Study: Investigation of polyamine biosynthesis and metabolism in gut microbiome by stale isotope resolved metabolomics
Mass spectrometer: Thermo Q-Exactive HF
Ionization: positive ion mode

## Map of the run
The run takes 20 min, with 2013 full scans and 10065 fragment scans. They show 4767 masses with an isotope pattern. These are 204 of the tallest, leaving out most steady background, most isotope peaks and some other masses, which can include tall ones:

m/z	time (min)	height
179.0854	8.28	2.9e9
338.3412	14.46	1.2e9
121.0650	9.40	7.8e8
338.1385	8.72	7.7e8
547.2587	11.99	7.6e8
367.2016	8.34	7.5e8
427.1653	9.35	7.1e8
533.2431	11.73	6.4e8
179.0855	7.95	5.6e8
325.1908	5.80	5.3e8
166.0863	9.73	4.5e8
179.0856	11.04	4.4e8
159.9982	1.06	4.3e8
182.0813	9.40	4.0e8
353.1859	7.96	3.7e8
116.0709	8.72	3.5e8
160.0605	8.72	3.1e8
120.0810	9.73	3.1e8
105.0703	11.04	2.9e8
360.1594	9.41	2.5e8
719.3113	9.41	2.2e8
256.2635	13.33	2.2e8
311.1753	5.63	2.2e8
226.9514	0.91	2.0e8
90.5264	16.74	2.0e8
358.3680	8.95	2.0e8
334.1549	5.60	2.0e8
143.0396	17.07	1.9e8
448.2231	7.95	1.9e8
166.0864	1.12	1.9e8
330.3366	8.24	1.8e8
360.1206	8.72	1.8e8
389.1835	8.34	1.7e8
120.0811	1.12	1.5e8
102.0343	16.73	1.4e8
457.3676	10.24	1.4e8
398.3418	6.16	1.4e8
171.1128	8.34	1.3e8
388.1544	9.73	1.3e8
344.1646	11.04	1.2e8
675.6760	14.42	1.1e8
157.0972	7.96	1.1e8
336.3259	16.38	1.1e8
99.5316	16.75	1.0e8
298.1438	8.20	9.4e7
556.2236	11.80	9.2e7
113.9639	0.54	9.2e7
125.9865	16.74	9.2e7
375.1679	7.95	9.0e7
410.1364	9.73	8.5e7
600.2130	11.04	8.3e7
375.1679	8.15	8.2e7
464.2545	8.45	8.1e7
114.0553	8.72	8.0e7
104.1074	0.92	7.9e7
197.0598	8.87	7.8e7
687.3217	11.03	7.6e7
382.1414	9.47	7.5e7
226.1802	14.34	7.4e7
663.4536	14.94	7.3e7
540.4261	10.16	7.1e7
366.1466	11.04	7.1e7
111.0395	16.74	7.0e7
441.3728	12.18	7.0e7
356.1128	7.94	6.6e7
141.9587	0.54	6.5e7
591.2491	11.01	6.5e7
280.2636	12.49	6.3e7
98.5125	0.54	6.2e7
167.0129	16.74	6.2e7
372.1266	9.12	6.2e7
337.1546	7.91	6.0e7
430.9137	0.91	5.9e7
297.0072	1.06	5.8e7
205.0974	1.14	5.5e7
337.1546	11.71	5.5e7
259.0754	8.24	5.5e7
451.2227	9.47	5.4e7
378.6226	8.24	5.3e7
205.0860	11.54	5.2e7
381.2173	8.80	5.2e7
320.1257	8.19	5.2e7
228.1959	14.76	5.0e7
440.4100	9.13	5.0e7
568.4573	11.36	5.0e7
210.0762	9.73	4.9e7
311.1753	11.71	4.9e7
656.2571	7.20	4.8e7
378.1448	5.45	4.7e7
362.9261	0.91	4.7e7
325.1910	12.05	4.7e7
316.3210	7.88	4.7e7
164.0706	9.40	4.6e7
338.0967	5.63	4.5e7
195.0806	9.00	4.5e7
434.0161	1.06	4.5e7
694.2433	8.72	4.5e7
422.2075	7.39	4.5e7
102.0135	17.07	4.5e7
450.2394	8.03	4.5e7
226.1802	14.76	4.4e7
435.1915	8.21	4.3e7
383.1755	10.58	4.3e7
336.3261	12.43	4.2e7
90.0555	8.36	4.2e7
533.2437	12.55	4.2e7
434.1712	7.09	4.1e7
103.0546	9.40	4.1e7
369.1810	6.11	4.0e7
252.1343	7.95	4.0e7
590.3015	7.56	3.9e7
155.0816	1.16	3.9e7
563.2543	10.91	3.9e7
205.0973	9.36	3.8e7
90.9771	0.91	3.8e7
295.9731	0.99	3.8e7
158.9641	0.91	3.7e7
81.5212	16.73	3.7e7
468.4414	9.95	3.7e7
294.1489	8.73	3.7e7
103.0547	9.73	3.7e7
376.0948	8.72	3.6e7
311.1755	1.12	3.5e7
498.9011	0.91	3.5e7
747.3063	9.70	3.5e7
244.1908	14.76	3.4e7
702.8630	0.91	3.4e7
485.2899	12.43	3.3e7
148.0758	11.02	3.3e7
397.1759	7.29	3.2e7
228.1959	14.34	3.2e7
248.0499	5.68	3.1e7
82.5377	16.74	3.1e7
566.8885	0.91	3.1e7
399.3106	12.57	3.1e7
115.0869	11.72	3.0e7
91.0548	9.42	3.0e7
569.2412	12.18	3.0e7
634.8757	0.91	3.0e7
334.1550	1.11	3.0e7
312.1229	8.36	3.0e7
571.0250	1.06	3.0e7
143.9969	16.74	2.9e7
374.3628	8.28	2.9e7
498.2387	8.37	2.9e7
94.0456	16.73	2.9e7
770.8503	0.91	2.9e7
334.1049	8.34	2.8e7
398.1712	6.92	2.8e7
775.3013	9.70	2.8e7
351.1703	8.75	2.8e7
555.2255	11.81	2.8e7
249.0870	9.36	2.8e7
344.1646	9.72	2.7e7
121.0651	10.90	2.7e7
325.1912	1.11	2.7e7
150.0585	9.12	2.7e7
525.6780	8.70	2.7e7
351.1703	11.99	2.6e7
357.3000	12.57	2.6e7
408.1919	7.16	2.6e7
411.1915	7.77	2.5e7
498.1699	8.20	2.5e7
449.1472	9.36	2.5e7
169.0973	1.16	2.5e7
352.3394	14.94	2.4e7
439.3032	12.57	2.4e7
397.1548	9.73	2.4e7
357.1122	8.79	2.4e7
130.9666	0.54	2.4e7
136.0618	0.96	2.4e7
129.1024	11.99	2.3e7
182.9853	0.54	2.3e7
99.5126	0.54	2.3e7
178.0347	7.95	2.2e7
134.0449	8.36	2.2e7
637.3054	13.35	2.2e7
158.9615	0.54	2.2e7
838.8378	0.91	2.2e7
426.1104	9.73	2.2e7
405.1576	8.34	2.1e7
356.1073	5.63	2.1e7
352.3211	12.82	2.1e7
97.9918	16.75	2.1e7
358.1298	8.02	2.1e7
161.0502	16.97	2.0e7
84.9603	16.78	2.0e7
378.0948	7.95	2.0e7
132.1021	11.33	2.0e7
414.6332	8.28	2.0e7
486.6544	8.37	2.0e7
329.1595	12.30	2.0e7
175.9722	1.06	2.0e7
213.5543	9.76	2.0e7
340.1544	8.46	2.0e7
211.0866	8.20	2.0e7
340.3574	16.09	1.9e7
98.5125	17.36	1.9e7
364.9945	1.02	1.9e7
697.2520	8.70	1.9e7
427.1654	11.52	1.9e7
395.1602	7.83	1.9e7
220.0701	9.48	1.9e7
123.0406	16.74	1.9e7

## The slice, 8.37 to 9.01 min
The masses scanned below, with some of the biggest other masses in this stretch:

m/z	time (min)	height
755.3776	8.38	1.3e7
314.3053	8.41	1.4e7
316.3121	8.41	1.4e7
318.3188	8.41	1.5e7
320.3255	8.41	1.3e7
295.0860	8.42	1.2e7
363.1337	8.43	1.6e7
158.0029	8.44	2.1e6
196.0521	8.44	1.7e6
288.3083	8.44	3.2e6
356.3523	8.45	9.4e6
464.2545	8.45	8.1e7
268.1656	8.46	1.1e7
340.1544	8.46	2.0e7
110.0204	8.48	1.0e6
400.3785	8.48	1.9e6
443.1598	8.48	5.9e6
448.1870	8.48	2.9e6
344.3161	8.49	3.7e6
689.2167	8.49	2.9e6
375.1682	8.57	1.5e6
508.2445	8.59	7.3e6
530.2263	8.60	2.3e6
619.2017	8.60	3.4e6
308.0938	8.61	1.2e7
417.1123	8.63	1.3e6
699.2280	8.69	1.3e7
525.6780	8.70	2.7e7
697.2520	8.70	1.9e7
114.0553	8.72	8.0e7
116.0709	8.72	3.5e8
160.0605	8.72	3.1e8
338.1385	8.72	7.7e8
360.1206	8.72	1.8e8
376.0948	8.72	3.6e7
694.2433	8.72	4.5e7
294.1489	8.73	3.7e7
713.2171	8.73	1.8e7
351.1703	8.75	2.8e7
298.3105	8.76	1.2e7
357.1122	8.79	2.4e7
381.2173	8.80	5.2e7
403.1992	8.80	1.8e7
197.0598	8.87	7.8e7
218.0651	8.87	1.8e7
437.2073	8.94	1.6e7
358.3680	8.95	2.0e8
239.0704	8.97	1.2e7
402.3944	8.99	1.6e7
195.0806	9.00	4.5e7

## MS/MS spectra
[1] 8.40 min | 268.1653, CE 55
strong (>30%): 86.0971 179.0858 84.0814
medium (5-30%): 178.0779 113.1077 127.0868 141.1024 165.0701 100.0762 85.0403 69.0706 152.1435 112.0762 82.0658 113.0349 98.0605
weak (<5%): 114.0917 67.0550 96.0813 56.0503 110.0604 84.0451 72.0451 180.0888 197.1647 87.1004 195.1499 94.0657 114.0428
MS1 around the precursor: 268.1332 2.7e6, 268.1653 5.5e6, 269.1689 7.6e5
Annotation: Fragments with one fitting formula: 152.1435 C10H18N+, 141.1024 C7H13N2O+, 127.0868 C6H11N2O+, 113.1077 C6H13N2+, 113.0349 C4H5N2O2+, 112.0762 C6H10NO+, 100.0762 C5H10NO+, 98.0605 C5H8NO+, 86.0971 C5H12N+, 85.0403 C3H5N2O+, 84.0814 C5H10N+, 82.0658 C5H8N+, 69.0706 C5H9+.

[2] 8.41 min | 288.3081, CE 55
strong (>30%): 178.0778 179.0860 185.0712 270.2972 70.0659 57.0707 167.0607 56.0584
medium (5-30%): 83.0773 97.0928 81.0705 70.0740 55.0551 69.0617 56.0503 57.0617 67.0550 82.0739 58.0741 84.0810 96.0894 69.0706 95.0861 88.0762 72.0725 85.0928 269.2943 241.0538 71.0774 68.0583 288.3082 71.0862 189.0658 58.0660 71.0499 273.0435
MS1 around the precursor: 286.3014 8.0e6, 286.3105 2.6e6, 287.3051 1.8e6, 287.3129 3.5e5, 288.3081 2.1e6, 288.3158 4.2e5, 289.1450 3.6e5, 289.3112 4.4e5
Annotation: Fragments with one fitting formula: 88.0762 C4H10NO+, 84.0810 C5H10N+, 81.0705 C6H9+, 71.0862 C5H11+, 71.0499 C4H7O+, 70.0659 C4H8N+, 69.0706 C5H9+.

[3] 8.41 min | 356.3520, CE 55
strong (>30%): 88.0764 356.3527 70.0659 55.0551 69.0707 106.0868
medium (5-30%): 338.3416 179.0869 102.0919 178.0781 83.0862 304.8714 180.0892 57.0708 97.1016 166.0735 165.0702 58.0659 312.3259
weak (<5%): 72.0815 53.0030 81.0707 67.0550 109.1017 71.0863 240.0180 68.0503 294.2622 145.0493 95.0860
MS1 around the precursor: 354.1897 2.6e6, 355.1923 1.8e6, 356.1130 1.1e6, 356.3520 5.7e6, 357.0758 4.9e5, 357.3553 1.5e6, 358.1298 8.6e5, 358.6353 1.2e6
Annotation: [M+H]+ of C22H45NO2; probably n-oleyldiethanolamine, CCCCCCCCC=CCCCCCCCCN(CCO)CCO or a near isomer. Confidence 0.70.
Assigned peaks: m/z 356.3527 precursor | m/z 106.0868 C4H12NO2+ | m/z 102.0919 C5H12NO+ | m/z 97.1016 C7H13+ | m/z 88.0764 C4H10NO+ | m/z 83.0862 C6H11+ | m/z 70.0659 C4H8N+ | m/z 69.0707 C5H9+ | m/z 58.0659 C3H8N+ | m/z 57.0708 C4H9+ | m/z 55.0551 C4H7+

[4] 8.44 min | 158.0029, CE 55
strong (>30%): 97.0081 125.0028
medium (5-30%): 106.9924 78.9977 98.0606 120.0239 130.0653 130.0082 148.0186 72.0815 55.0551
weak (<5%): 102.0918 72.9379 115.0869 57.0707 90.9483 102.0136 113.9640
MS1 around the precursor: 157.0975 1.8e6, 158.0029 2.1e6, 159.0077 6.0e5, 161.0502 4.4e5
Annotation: No confident match or formula.

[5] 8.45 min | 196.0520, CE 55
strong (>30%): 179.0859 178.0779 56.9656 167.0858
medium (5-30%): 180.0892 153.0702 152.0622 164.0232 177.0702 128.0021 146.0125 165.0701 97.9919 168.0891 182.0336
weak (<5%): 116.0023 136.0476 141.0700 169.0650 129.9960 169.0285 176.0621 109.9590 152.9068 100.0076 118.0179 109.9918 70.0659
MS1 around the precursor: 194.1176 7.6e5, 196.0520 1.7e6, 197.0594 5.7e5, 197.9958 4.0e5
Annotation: Reads as calcium adduct ion (CaC7H12N2O2+). Confidence 0.56.

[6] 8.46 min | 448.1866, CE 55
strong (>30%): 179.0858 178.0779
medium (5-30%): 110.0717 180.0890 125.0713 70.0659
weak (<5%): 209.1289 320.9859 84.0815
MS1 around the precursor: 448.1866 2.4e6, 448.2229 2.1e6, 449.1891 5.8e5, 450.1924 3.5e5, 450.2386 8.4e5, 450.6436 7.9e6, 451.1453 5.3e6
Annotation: Best ion formula, uncertain: C25H26N3O5+. Confidence 0.66.
Assigned peaks: m/z 179.0858 C14H11+ | m/z 178.0779 C14H10+• | m/z 125.0713 C6H9N2O+ | m/z 110.0717 C5H8N3+ | m/z 70.0659 C4H8N+

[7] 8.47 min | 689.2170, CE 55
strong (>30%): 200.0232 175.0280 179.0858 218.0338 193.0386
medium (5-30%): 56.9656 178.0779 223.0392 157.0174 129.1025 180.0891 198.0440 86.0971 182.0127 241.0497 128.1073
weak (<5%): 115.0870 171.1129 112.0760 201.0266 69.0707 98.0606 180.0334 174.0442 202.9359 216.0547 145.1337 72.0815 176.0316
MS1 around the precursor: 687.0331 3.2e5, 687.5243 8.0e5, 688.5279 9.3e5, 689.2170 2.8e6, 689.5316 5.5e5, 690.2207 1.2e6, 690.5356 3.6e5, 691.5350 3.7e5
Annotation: Fragments with one fitting formula: 129.1025 C6H13N2O+, 128.1073 C7H14NO+, 86.0971 C5H12N+.

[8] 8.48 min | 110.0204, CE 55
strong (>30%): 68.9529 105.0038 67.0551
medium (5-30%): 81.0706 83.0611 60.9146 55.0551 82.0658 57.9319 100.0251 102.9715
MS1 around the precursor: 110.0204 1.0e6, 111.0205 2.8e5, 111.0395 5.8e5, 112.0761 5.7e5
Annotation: Not annotated.

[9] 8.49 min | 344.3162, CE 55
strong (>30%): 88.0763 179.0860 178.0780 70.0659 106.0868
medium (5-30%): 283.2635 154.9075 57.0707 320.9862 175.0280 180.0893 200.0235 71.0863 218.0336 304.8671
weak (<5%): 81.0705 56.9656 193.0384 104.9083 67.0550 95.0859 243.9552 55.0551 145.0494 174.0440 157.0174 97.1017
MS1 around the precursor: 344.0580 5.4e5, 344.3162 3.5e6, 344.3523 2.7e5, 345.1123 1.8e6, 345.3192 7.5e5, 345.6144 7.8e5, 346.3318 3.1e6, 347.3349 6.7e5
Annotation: Tentatively N,N-bis(2-hydroxyethyl)hexadecanamide, CCCCCCCCCCCCCCCC(=O)N(CCO)CCO or a related isomer (C20H41NO3, [M+H]+). Confidence 0.51. Likely class: Fatty Acyls.
Structure candidates for C20H41NO3 [M+H]+, most likely first: N,N-bis(2-hydroxyethyl)hexadecanamide, CCCCCCCCCCCCCCCC(=O)N(CCO)CCO (0.32) | not listed (0.68)
Assigned peaks: m/z 283.2635 C18H35O2+ (loss of C2H7NO) | m/z 106.0868 C4H12NO2+ | m/z 88.0763 C4H10NO+ | m/z 71.0863 C5H11+ | m/z 70.0659 C4H8N+ | m/z 57.0707 C4H9+

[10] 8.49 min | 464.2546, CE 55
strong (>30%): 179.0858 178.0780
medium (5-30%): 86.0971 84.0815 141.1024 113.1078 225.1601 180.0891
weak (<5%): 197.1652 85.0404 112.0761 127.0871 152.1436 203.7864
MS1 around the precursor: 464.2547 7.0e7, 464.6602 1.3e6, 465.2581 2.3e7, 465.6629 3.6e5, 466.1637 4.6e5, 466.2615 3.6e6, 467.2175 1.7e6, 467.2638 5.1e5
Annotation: Best ion formula, uncertain: C27H34N3O4+. Confidence 0.51.
Assigned peaks: m/z 225.1601 C12H21N2O2+ | m/z 197.1652 C11H21N2O+ | m/z 179.0858 C14H11+ | m/z 178.0780 C14H10+• | m/z 141.1024 C7H13N2O+ | m/z 113.1078 C6H13N2+ | m/z 112.0761 C6H10NO+ | m/z 86.0971 C5H12N+ | m/z 85.0404 C3H5N2O+ | m/z 84.0815 C5H10N+

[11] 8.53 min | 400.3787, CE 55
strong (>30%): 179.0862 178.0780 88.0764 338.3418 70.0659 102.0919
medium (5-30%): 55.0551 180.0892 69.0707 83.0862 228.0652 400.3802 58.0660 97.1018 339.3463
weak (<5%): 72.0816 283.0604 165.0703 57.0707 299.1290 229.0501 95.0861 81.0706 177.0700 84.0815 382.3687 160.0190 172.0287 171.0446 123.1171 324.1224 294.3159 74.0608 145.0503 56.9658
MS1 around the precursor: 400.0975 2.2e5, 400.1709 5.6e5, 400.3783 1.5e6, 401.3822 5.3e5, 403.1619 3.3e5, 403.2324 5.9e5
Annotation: The ion is C24H50NO3+.

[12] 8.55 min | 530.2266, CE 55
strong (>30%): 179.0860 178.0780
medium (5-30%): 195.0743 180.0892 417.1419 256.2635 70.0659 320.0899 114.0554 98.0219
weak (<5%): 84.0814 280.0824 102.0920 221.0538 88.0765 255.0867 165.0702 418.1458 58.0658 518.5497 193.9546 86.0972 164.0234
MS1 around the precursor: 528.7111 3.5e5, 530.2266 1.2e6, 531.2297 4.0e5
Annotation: Tentatively CC(C)CC(NC(=O)C1CCCN1C(=O)CNC(=O)OCC1c2ccccc2-c2ccccc21)C(=O)O or a related isomer (C28H33N3O6, [M+Na]+). Confidence 0.51. Likely class: Polypeptides. This ion alone may not settle the call.
Assigned peaks: m/z 195.0743 C7H12N2NaO3+ | m/z 179.0860 C14H11+ | m/z 178.0780 C14H10+• | m/z 114.0554 C5H8NO2+ | m/z 98.0219 C2H5NNaO2+ | m/z 84.0814 C5H10N+ | m/z 70.0659 C4H8N+

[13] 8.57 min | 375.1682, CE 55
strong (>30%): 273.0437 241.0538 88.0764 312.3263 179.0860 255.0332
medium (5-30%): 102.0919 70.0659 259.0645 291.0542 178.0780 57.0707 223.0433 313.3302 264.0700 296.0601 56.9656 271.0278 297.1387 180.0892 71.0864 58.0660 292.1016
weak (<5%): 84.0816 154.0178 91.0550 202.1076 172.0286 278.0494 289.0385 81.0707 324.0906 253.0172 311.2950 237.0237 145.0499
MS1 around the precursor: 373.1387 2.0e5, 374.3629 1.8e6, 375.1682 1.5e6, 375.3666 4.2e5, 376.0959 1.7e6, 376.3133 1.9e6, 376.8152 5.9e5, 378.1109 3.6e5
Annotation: The ion is C21H24N2NaO3+. This ion alone may not settle the call. Much of the strong signal is not assigned to this ion.

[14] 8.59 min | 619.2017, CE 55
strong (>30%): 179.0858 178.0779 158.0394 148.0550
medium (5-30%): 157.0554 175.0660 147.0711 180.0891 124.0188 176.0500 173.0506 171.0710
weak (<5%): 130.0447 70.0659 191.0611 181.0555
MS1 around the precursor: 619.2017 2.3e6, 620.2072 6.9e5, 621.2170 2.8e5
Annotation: Not annotated.

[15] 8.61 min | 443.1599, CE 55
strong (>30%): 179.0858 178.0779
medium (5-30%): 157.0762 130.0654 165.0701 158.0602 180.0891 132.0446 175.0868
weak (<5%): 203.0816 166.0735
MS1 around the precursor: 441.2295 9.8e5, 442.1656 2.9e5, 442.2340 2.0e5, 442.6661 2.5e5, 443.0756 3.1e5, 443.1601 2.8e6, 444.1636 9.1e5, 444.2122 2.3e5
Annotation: C26H23N2O5+; most likely C26H22N2O5 as [M+H]+. No structure assigned. Confidence 0.85.
Structure candidates for C26H22N2O5 [M+H]+, most likely first: O=C(NC(CC1C(=O)Nc2ccccc21)C(=O)O)OCC1c2ccccc2-c2ccccc21 (0.46) | O=C(O)C1CC2(O)c3ccccc3NC2N1C(=O)OCC1c2ccccc2-c2ccccc21 (in silico) (0.06) | not listed (0.48)
Assigned peaks: m/z 179.0858 C14H11+ | m/z 178.0779 C14H10+• | m/z 175.0868 C10H11N2O+ | m/z 165.0701 C13H9+ | m/z 158.0602 C10H8NO+ | m/z 157.0762 C10H9N2+ | m/z 132.0446 C8H6NO+ | m/z 130.0654 C9H8N+

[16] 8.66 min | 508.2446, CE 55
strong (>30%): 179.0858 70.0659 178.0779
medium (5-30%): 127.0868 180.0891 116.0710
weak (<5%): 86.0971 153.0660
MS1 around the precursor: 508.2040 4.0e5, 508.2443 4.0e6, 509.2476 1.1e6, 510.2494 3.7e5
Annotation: Comes out with scan 12, and together they fit one molecule, C28H33N3O6, as [M+Na]+ there and [M+H]+ here. Tentatively CC(C)CC(NC(=O)C1CCCN1C(=O)CNC(=O)OCC1c2ccccc2-c2ccccc21)C(=O)O or a related isomer (C28H33N3O6, [M+H]+). Confidence 0.52. Likely class: Polypeptides.
Structure candidates for C28H33N3O6 [M+H]+, most likely first: CC(C)CC(NC(=O)C1CCCN1C(=O)CNC(=O)OCC1c2ccccc2-c2ccccc21)C(=O)O (0.18) | CC(C)CC(NC(=O)CNC(=O)OCC1c2ccccc2-c2ccccc21)C(=O)N1CCCC1C(=O)O (in silico) (0.05) | not listed (0.77)
Assigned peaks: m/z 179.0858 C14H11+ | m/z 178.0779 C14H10+• | m/z 127.0868 C6H11N2O+ | m/z 116.0710 C5H10NO2+ | m/z 86.0971 C5H12N+ | m/z 70.0659 C4H8N+

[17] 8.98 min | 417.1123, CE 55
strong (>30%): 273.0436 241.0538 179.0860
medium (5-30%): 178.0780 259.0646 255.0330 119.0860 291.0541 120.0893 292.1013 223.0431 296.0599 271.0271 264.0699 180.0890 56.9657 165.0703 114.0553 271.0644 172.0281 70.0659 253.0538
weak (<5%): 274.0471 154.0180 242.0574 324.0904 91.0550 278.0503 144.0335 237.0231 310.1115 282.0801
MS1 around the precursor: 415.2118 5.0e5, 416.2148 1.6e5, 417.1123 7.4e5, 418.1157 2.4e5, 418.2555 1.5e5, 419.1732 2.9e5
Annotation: Fragments with one fitting formula: 119.0860 C9H11+, 114.0553 C5H8NO2+, 70.0659 C4H8N+. Tentative formulas, best first: C20H21N2O6S+ 0.25.

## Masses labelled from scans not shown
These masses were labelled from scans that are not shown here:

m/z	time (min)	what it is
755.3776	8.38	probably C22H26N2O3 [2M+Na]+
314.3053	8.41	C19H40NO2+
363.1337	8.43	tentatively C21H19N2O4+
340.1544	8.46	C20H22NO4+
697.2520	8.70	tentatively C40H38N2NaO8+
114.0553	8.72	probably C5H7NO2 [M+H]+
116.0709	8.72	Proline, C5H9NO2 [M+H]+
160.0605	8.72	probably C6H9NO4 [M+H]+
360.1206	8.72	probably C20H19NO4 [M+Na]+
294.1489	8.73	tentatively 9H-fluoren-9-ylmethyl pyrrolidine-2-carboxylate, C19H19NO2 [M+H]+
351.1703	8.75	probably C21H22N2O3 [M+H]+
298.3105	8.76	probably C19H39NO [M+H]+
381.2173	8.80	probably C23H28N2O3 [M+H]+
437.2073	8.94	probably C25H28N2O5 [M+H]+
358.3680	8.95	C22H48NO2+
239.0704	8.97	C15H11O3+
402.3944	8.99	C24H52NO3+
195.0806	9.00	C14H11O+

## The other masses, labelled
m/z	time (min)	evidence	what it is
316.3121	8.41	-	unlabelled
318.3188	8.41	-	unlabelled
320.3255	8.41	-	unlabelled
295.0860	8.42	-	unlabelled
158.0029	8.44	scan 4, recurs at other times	unlabelled (perhaps background, or a peak's tail)
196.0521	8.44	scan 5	probably a calcium adduct ion
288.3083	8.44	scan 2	unlabelled
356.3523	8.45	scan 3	likely n-oleyldiethanolamine or an isomer, C22H45NO2 [M+H]+, usually a lab contaminant
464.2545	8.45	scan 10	tentatively C27H34N3O4+
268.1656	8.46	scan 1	unlabelled
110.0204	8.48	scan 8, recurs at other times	unlabelled (perhaps background, or a peak's tail)
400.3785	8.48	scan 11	probably C24H50NO3+
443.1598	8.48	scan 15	probably C26H22N2O5 [M+H]+
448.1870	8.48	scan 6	tentatively C25H26N3O5+
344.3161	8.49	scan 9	tentatively N,N-bis(2-hydroxyethyl)hexadecanamide or an isomer, C20H41NO3 [M+H]+, usually a lab contaminant
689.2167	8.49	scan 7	unlabelled
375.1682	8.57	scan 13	probably C21H24N2NaO3+ (the spectrum may be mixed)
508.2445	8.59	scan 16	tentatively CC(C)CC(NC(=O)C1CCCN1C(=O)CNC(=O)OCC1c2ccccc2-c2ccccc21)C(=O)O or an isomer, C28H33N3O6 [M+H]+
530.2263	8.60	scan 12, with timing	probably [M+Na]+ of the molecule that gives 508.2445 (C28H33N3O6)
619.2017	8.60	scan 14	unlabelled
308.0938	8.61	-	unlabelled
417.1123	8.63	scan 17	unlabelled
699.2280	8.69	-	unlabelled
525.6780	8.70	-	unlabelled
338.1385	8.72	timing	probably [M+H]+ of the molecule that gives 360.1206 (C20H19NO4)
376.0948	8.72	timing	probably [M+K]+ of the molecule that gives 360.1206 (C20H19NO4)
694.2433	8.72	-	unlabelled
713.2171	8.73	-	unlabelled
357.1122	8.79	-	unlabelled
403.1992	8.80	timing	probably [M+Na]+ of the molecule that gives 381.2173 (C23H28N2O3)
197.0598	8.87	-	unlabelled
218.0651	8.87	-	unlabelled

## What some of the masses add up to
- At 8.59 min, 2 masses probably come from one molecule, tentatively CC(C)CC(NC(=O)C1CCCN1C(=O)CNC(=O)OCC1c2ccccc2-c2ccccc21)C(=O)O or an isomer (C28H33N3O6): 508.2445 [M+H]+ and 530.2263 [M+Na]+.
- At 8.72 min, 3 masses probably come from one molecule, C20H19NO4: 360.1206 [M+Na]+, 338.1385 [M+H]+ and 376.0948 [M+K]+.
- At 8.80 min, 2 masses probably come from one molecule, C23H28N2O3: 381.2173 [M+H]+ and 403.1992 [M+Na]+.